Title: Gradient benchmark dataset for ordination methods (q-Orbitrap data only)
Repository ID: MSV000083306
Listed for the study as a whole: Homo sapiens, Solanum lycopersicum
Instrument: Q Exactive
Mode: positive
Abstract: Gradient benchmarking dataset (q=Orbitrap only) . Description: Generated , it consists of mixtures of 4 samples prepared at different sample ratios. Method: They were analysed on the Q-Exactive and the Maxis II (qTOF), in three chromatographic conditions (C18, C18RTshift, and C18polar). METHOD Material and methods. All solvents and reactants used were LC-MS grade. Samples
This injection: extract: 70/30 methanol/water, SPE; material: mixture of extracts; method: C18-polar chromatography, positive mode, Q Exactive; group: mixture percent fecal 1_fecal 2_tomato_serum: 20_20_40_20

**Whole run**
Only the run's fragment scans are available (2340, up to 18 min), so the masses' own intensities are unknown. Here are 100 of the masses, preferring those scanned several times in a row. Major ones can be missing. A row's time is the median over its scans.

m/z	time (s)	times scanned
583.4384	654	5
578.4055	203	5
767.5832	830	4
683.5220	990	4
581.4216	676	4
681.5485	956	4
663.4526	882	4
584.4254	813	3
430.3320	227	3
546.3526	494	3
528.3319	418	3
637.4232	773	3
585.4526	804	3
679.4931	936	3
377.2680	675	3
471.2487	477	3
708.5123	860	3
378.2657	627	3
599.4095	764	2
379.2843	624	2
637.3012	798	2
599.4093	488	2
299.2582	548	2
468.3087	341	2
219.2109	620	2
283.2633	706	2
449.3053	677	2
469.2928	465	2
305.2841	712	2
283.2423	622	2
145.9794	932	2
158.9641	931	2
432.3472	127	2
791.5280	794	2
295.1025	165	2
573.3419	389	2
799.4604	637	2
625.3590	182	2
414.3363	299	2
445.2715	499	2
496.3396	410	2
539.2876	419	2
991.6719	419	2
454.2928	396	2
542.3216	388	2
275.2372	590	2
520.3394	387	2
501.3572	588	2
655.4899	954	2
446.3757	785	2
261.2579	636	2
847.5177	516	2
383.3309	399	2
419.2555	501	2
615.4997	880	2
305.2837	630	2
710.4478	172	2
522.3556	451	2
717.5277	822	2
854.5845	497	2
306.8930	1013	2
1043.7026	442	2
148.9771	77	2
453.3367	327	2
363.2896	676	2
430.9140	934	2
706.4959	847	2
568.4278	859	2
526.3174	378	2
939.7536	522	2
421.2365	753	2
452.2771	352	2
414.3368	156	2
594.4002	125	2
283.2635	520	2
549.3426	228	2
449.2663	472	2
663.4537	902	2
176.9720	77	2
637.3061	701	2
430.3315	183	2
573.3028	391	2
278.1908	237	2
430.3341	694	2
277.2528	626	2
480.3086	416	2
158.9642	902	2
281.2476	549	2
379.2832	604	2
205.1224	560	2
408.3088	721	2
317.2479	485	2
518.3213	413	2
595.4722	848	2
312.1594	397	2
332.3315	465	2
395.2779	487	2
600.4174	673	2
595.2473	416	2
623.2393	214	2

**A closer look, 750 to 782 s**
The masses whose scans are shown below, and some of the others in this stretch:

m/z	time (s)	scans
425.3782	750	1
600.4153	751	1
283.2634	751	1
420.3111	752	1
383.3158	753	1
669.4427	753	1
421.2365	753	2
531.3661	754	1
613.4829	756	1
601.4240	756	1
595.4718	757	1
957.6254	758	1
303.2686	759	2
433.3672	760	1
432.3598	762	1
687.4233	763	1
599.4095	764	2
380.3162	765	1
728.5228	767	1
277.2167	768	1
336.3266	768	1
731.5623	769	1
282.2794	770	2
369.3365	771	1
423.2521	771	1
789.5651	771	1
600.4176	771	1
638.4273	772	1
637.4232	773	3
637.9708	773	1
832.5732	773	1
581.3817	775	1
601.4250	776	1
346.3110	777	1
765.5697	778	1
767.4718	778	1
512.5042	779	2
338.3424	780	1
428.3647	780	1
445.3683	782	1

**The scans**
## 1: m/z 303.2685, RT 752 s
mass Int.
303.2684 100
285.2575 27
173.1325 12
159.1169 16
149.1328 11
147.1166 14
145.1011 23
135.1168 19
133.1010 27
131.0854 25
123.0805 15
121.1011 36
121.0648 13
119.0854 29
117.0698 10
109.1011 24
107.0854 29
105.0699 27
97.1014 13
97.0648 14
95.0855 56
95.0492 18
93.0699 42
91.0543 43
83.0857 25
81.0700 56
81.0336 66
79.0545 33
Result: Ion formula C21H35O+; adduct and structure open.
Candidates for C21H34O [M+H]+, with the chance of each:
  2-[(8Z,11Z)-heptadeca-8,11-dienyl]furan, CCCCCC=CCC=CCCCCCCCc1ccco1 0.11
  other 0.89

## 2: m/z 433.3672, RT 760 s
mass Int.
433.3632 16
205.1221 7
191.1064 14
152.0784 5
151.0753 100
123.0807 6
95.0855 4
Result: Likely formula C28H48O3 ([M+H]+, ion C28H49O3+).

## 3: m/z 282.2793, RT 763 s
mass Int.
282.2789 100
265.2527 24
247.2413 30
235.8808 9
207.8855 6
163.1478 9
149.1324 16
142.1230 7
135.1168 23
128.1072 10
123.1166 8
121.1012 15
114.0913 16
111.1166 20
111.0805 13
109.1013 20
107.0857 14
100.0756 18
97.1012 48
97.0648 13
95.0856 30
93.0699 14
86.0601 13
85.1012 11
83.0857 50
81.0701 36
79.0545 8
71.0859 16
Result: Assigned ions: 247.2413 C18H31+, 97.1012 C7H13+, 83.0857 C6H11+, 81.0701 C6H9+. Tentatively the lipid FA 18:1 amide (C18H35NO, [M+H]+).

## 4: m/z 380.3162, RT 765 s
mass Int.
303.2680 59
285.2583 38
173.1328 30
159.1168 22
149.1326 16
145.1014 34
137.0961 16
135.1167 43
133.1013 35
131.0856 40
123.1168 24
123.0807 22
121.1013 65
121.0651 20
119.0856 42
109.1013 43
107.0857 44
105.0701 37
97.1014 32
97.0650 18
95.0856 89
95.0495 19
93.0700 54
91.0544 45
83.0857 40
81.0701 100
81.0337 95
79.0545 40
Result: Assigned product ions: 303.2680 C21H35O+, 95.0856 C7H11+, 81.0701 C6H9+, 81.0337 C5H5O+. Ion formula C23H42NO3+; adduct and structure open.

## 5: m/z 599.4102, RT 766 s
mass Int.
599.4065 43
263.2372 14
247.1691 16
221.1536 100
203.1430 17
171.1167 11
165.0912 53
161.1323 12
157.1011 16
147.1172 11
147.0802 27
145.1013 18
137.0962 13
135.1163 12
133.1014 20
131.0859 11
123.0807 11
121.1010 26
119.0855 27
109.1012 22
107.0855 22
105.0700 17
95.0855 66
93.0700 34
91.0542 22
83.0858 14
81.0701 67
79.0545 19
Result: Peaks explained: 221.1536 C14H21O2+, 165.0912 C10H13O2+, 147.0802 C10H11O+, 95.0855 C7H11+, 93.0700 C7H9+, 81.0701 C6H9+. Best ion formula, uncertain: C40H55O4+.

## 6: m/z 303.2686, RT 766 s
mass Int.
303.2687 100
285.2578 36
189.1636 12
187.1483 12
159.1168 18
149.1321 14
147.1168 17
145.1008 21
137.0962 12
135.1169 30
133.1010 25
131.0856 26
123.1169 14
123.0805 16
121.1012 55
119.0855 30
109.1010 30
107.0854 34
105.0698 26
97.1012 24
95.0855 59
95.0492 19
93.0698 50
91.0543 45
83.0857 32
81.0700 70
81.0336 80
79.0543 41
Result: Fragment formulas: 81.0700 C6H9+, 81.0336 C5H5O+. Ion formula C21H35O+; adduct and structure open.

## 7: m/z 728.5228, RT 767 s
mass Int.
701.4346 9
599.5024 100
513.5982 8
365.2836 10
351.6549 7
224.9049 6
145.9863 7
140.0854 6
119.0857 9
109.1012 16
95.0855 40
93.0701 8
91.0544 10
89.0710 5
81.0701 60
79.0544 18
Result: Tentatively CCCCCC=CCC=CCCCCCCCC(=O)OCC(COP(=O)(O)OC)OC(=O)CCCCCCCC=CCC=CCCCCC or a related isomer (C40H71O8P, [M+NH4]+).

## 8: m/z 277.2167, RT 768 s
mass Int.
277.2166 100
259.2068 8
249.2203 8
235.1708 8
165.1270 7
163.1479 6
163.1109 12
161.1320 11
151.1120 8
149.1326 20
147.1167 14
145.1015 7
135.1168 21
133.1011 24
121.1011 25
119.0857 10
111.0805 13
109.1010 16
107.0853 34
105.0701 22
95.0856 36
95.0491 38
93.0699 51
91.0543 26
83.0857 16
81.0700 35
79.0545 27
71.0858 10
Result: Fragment formulas: 95.0856 C7H11+, 95.0491 C6H7O+, 93.0699 C7H9+, 81.0700 C6H9+. Ion formula C18H29O2+; adduct and structure open.

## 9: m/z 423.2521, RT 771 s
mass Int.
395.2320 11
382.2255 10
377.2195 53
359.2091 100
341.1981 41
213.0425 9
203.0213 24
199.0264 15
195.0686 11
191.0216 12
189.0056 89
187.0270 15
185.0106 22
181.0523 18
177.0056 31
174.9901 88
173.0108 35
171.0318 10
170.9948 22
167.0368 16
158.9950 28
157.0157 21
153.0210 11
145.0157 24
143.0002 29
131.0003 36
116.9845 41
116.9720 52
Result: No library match. No formula scored well.

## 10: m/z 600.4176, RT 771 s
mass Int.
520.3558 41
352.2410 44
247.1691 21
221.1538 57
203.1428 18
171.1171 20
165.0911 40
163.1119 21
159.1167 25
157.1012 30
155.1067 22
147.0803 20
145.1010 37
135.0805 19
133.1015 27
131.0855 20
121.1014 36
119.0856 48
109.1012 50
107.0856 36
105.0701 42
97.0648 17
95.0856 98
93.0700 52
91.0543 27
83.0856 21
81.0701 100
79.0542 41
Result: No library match. Candidate ion formulas, none certain: C36H59NO4P+ 0.25. Low-mass fragments fit 119.0856 C9H11+, 109.1012 C8H13+, 95.0856 C7H11+, 93.0700 C7H9+, 81.0701 C6H9+.

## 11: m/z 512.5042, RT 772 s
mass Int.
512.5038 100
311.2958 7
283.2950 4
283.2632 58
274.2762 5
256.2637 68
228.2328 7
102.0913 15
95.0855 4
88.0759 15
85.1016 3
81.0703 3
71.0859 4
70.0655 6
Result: Ion formula C32H66NO3+; adduct and structure open.

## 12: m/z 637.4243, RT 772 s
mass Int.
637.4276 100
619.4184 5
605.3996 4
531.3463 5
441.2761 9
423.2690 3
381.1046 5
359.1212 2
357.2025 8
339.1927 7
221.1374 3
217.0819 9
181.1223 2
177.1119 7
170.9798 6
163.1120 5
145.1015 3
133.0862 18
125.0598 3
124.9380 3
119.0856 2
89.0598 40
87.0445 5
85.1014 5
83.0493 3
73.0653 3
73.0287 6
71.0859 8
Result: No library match. No formula scored well. Low-mass fragments fit 163.1120 C11H15O+, 133.0862 C6H13O3+, 89.0598 C4H9O2+, 73.0287 C3H5O2+, 71.0859 C5H11+.

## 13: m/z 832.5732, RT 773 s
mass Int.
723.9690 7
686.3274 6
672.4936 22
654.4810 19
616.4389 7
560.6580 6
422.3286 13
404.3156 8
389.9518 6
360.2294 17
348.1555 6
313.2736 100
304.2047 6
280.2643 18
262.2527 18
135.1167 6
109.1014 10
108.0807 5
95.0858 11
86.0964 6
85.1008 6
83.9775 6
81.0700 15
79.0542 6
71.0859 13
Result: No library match. No formula scored well. Low-mass fragments fit 109.1014 C8H13+, 95.0858 C7H11+, 81.0700 C6H9+, 79.0542 C6H7+, 71.0859 C5H11+.

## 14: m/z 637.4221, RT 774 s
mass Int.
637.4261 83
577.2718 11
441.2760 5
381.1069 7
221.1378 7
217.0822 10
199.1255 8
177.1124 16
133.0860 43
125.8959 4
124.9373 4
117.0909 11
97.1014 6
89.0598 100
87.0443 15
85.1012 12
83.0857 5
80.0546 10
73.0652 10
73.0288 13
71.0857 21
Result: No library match. No formula scored well. Low-mass fragments fit 133.0860 C6H13O3+, 89.0598 C4H9O2+, 87.0443 C4H7O2+, 73.0288 C3H5O2+, 71.0857 C5H11+.

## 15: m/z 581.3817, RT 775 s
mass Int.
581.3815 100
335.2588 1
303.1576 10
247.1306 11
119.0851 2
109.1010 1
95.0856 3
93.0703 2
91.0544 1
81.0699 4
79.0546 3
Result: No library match. Candidate ion formulas, none certain: C34H54NaO6+ 0.22. Low-mass fragments fit 119.0851 C9H11+, 95.0856 C7H11+, 93.0703 C7H9+, 81.0699 C6H9+, 79.0546 C6H7+.

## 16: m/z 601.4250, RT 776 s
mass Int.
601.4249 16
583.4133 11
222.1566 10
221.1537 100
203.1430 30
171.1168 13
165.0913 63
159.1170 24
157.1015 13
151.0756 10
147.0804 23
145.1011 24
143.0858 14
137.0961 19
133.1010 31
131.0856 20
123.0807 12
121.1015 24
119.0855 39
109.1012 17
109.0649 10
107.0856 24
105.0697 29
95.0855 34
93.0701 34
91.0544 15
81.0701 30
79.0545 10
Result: Ion formula C40H57O4+; adduct and structure open. Likely class: Prenol lipids.

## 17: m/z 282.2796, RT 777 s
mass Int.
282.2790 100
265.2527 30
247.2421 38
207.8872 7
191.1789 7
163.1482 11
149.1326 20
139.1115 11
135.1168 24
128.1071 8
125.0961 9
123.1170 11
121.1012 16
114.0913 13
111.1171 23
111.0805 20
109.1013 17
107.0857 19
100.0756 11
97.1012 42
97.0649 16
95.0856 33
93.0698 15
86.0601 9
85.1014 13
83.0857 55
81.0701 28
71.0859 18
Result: Tentatively the lipid FA 18:1 amide (C18H35NO, [M+H]+).

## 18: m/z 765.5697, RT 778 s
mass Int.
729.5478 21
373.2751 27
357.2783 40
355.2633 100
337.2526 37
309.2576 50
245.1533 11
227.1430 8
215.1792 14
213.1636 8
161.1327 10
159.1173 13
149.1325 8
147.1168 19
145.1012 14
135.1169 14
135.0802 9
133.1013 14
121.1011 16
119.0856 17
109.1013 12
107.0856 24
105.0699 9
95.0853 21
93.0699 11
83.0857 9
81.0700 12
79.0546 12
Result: Assigned ions: 355.2633 C24H35O2+, 309.2576 C23H33+. Best ion formula, uncertain: C48H77O7+.
Candidates for C48H76O7 [M+H]+, with the chance of each:
  CC(CCC(=O)OC1CCC2(C)C(CCC3C2CC(O)C2(C)C(C(C)CCC(=O)O)CCC32)C1)C1CCC2C3CCC4CC(O)CCC4(C)C3CC(=O)C12C 0.15
  CC(CCC(=O)O)C1CCC2C3C(O)CC4CC(OC(=O)CCC(C)C5CCC6C7CCC8CC(O)CCC8(C)C7CC(=O)C56C)CCC4(C)C3CCC12C (in silico) 0.04
  other 0.81

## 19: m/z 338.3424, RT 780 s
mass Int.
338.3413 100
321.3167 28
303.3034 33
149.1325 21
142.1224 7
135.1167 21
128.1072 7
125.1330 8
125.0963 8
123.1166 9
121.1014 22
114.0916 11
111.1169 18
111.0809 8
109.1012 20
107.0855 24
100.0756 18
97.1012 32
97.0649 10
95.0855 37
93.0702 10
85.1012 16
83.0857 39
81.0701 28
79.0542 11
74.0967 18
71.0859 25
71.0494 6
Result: Peaks explained: 97.1012 C7H13+, 95.0855 C7H11+, 83.0857 C6H11+. Likely formula C22H43NO ([M+H]+, ion C22H44NO+). Likely class: Fatty Acyls.

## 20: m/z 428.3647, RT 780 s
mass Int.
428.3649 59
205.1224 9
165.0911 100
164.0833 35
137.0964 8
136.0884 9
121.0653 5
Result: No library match. Candidate ion formulas, none certain: C25H51NO2P+ 0.08. Low-mass fragments fit 165.0911 C10H13O2+, 137.0964 C9H13O+.

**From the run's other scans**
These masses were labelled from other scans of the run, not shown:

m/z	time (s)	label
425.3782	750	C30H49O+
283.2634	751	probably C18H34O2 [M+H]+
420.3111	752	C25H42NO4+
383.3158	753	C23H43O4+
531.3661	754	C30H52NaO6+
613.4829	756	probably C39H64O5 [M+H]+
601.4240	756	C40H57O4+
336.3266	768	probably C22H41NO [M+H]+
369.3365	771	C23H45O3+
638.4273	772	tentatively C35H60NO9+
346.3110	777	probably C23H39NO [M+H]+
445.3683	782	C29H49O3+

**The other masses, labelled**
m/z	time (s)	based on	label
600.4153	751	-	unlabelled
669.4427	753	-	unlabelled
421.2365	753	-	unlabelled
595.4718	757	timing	probably [M+H-H2O]+ of the molecule that gives 613.4829 (C39H64O5)
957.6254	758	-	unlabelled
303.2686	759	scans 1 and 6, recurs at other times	C21H35O+ (perhaps background, or a peak's tail)
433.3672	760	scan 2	probably C28H48O3 [M+H]+
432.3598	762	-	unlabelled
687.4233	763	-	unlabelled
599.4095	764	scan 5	tentatively C40H55O4+
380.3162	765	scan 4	C23H42NO3+
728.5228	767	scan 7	tentatively CCCCCC=CCC=CCCCCCCCC(=O)OCC(COP(=O)(O)OC)OC(=O)CCCCCCCC=CCC=CCCCCC or an isomer, C40H71O8P [M+NH4]+
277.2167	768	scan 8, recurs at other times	C18H29O2+ (perhaps background, or a peak's tail)
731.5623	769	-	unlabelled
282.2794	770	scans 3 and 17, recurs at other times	tentatively FA 18:1 amide, C18H35NO [M+H]+, usually a lab contaminant (perhaps background, or a peak's tail)
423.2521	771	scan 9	unlabelled
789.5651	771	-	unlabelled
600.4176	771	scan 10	unlabelled
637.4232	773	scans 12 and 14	unlabelled
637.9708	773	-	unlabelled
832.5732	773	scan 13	unlabelled
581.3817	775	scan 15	unlabelled
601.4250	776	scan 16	C40H57O4+
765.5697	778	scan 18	tentatively C48H77O7+
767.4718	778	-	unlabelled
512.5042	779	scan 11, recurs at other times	C32H66NO3+ (perhaps background, or a peak's tail)
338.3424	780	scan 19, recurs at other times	probably C22H43NO [M+H]+ (perhaps background, or a peak's tail)
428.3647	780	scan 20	unlabelled

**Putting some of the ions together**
- At 756 s, 2 masses probably come from one molecule, C39H64O5: 613.4829 [M+H]+ and 595.4718 [M+H-H2O]+.